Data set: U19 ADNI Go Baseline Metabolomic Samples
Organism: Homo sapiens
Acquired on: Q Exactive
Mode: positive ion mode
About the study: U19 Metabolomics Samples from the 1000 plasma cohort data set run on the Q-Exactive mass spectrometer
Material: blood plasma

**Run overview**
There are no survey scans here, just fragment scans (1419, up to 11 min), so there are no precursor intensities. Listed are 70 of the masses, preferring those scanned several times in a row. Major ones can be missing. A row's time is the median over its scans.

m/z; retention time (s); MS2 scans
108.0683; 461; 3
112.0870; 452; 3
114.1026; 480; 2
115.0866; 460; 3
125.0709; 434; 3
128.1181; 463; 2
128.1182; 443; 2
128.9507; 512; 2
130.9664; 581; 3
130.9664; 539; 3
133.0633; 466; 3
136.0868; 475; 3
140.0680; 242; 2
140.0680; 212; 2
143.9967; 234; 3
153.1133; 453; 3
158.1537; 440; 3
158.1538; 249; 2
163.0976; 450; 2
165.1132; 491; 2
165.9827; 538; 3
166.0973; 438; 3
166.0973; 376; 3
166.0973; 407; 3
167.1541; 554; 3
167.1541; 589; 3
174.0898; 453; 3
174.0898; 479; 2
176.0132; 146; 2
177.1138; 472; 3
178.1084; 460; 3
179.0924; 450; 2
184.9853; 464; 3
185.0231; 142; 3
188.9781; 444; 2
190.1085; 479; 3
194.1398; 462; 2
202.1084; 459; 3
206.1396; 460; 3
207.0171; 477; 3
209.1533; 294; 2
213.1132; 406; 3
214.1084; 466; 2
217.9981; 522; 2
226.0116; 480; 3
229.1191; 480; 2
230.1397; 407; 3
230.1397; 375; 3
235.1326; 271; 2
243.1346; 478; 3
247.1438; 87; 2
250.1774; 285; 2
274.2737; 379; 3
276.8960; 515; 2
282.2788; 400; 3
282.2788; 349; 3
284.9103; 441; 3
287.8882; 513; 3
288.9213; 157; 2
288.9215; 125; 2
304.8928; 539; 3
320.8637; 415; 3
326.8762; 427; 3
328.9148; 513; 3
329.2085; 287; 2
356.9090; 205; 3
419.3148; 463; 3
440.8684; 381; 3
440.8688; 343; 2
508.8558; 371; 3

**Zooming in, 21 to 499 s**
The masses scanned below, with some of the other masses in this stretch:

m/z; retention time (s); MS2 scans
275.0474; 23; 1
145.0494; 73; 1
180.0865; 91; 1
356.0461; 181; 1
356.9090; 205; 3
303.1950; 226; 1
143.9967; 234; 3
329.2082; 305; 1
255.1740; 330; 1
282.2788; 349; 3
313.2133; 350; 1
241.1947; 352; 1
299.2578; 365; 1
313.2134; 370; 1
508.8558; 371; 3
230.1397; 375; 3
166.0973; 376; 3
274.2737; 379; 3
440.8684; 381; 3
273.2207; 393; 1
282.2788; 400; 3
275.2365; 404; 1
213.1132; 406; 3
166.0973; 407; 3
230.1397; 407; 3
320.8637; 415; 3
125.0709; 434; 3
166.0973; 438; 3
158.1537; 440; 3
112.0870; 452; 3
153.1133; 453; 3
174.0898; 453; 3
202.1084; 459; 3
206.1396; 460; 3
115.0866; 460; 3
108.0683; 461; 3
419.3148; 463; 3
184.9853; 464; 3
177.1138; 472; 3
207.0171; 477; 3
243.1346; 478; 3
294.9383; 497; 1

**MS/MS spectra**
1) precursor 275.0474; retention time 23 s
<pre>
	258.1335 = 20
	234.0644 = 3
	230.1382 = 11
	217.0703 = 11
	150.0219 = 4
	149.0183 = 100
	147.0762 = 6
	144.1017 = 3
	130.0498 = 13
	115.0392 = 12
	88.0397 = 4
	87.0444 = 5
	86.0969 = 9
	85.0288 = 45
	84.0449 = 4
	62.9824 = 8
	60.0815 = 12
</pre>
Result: Small ions: 147.0762 C5H11N2O3+, 85.0288 C4H5O2+.

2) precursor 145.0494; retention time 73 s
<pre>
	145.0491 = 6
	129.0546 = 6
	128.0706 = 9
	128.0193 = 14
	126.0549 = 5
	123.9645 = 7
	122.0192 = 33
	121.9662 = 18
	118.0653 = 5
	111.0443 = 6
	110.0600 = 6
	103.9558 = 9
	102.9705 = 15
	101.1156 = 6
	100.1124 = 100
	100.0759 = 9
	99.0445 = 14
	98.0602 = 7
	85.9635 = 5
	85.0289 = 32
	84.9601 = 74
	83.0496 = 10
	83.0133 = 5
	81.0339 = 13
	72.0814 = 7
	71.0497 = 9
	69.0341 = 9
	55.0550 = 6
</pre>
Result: Ion formula C6H9O4+; adduct and structure open. Some main peaks are unassigned, so the spectrum may be mixed.

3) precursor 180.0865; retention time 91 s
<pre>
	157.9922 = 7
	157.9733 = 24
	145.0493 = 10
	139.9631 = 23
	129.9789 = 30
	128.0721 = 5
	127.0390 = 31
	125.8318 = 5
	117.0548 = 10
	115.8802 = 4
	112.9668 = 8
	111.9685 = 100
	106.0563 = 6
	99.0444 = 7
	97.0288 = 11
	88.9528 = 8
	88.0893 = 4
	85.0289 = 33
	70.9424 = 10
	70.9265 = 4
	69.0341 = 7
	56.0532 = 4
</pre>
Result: Ion formula probably C6H14NO5+. Some main peaks are unassigned, so the spectrum may be mixed.

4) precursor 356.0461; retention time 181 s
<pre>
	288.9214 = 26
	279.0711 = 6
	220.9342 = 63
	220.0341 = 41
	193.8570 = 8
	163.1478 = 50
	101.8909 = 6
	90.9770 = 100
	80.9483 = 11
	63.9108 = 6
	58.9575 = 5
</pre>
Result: Likely inorganic or metal-containing ion.

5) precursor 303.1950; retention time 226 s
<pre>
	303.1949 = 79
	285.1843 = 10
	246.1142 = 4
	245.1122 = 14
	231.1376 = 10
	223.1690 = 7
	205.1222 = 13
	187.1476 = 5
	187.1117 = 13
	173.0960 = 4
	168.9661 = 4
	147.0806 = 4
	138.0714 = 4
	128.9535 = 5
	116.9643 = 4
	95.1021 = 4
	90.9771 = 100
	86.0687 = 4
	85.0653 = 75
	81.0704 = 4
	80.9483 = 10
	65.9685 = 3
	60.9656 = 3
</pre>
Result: Ion formula probably C19H27O3+.

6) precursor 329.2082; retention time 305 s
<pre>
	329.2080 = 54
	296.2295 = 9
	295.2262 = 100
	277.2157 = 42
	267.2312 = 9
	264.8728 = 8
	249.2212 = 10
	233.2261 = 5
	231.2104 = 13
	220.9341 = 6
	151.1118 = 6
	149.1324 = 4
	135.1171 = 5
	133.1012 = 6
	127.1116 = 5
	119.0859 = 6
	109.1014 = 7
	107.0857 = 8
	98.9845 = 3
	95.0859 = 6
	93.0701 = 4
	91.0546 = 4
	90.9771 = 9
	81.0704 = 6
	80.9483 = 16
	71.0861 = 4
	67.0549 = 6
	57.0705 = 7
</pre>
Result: Ion formula probably C19H30NaO3+. Another ion of the same compound would help confirm this. Some main peaks are unassigned, so the spectrum may be mixed.

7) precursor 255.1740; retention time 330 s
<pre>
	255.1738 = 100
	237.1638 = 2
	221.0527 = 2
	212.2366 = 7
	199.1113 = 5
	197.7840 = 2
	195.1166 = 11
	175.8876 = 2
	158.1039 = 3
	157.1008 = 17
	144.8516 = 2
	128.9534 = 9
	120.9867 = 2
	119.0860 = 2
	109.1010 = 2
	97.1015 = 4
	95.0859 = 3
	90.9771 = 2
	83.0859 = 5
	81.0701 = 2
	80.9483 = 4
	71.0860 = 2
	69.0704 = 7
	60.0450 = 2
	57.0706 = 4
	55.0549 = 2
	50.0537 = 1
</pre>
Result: Ion C18H23O+, likely [M+H]+ of C18H22O; structure open.
Annotated peaks: 255.1738 = precursor; 237.1638 = C18H21+ (H2O lost); 199.1113 = C14H15O+ (C4H8 lost); 195.1166 = C15H15+ (C3H8O lost); 157.1008 = C12H13+ (C6H10O lost); 119.0860 = C9H11+ (C9H12O lost); 109.1010 = C8H13+ (C10H10O lost); 97.1015 = C7H13+ (C11H10O lost); 95.0859 = C7H11+ (C11H12O lost); 83.0859 = C6H11+ (C12H12O lost); 81.0701 = C6H9+ (C12H14O lost); 71.0860 = C5H11+ (C13H12O lost); 69.0704 = C5H9+ (C13H14O lost); 57.0706 = C4H9+ (C14H14O lost); 55.0549 = C4H7+

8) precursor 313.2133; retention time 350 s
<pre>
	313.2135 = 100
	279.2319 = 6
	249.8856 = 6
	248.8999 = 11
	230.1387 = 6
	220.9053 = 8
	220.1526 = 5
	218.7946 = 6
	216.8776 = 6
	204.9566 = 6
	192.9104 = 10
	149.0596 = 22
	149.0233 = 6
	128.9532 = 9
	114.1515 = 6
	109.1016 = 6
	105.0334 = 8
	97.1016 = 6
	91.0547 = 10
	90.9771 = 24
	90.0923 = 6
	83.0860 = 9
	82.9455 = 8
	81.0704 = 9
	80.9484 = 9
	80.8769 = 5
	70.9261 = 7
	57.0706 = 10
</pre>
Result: Ion formula C19H30NaO2+; adduct and structure open. Another ion of the same compound would help confirm this.

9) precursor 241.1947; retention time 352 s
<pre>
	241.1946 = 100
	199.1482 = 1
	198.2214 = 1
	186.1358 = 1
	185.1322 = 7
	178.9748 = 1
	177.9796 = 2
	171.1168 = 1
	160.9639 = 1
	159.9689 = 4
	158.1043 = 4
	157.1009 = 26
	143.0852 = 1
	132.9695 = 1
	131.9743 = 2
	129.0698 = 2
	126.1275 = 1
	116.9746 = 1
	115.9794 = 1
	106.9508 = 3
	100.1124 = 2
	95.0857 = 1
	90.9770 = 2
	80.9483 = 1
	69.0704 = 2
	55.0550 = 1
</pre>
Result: Ion formula probably C18H25+.
Annotated peaks: 241.1946 = precursor; 199.1482 = C15H19+ (C3H6 lost); 185.1322 = C14H17+ (C4H8 lost); 171.1168 = C13H15+ (C5H10 lost); 157.1009 = C12H13+ (C6H12 lost); 143.0852 = C11H11+ (C7H14 lost); 129.0698 = C10H9+ (C8H16 lost); 69.0704 = C5H9+ (C13H16 lost); 55.0550 = C4H7+ (C14H18 lost)

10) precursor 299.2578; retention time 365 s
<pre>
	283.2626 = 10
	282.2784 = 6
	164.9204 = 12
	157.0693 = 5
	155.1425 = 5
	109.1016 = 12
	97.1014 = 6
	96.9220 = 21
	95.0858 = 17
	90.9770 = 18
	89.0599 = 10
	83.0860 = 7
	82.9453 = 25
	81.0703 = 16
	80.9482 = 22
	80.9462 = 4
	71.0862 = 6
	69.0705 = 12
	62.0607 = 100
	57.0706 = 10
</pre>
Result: Ion formula C18H35O3+; adduct and structure open. This scan alone may not settle the call. Some main peaks are unassigned, so the spectrum may be mixed.

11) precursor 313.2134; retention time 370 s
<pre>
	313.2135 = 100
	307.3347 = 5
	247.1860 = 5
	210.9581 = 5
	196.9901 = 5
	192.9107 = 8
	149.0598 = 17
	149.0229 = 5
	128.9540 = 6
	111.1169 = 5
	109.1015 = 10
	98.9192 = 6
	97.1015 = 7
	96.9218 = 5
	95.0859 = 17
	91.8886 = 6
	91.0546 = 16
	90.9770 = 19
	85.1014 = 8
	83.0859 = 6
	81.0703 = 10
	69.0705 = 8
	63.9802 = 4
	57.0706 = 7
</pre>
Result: Ion formula probably C16H34KO3+. Another ion of the same compound would help confirm this.

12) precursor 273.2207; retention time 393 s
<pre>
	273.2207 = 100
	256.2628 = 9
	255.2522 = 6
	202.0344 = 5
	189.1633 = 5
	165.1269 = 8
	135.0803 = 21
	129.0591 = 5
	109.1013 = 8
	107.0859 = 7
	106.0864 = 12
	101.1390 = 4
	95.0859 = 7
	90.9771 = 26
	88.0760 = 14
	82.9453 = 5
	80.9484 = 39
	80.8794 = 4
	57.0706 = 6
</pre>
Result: Ion formula probably C19H29O+.

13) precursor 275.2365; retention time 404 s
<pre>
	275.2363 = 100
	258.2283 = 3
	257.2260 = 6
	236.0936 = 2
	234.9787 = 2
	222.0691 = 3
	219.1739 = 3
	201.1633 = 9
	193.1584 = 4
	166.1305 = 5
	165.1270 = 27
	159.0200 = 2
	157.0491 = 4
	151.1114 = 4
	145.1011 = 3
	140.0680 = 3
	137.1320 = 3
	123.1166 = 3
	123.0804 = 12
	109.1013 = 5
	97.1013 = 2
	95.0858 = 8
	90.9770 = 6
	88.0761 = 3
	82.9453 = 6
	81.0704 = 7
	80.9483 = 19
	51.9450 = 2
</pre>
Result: Ion C19H31O+, likely [M+H]+ of C19H30O; structure open.
Ranked candidates for C19H30O [M+H]+: CC1(C)CCCC2(C)C1CCC1CC3CC12CCC3=O 9%; CC12CCCC1C1CCC3CC(=O)CCC3(C)C1CC2 5%; CC12CCC3C(CCC4CCCCC43C)C1CC=C2O 4%; CC1=CC(=O)C2CCC3C(C)(C)CCCC3(C)C2CC1 4%; none of these 78%
Annotated peaks: 275.2363 = precursor; 257.2260 = C19H29+ (H2O lost); 219.1739 = C15H23O+ (C4H8 lost); 201.1633 = C15H21+ (C4H10O lost); 193.1584 = C13H21O+ (C6H10 lost); 165.1270 = C11H17O+ (C8H14 lost); 151.1114 = C10H15O+ (C9H16 lost); 145.1011 = C11H13+ (C8H18O lost); 137.1320 = C10H17+ (C9H14O lost); 123.1166 = C9H15+ (C10H16O lost); 123.0804 = C8H11O+ (C11H20 lost); 109.1013 = C8H13+ (C11H18O lost); 97.1013 = C7H13+ (C12H18O lost); 95.0858 = C7H11+ (C12H20O lost); 81.0704 = C6H9+ (C13H22O lost)

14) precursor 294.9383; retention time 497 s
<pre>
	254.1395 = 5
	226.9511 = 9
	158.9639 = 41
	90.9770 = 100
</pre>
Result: Likely salt cluster ion.

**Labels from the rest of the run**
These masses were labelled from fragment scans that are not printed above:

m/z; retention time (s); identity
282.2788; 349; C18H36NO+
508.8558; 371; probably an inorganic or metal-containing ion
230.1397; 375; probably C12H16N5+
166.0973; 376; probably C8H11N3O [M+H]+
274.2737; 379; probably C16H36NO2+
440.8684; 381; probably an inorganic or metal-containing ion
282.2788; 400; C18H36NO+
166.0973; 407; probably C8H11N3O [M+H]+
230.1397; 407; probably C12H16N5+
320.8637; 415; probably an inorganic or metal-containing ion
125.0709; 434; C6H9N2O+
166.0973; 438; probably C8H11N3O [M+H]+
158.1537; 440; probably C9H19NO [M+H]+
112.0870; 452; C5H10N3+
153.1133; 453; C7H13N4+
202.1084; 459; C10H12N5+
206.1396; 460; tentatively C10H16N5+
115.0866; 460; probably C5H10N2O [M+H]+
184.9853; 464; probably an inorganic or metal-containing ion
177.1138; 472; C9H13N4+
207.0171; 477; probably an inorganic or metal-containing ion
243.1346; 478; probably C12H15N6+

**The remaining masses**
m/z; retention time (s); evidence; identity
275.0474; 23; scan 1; no label
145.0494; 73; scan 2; probably C6H9O4+ (the spectrum may be mixed)
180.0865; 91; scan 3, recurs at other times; tentatively C6H14NO5+ (the spectrum may be mixed) (perhaps background, or a peak's tail)
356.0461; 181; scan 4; probably an inorganic or metal-containing ion
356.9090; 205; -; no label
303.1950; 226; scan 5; tentatively C19H27O3+
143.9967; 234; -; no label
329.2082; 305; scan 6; tentatively C19H30NaO3+ (the spectrum may be mixed)
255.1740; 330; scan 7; probably C18H22O [M+H]+
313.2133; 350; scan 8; probably C19H30NaO2+
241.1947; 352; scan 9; tentatively C18H25+
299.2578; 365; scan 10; probably C18H35O3+ (the spectrum may be mixed)
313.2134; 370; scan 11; tentatively C16H34KO3+
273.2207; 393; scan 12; tentatively C19H29O+
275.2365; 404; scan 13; probably C19H30O [M+H]+
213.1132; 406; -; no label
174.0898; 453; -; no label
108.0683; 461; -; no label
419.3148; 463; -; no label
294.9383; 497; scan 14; probably a salt cluster ion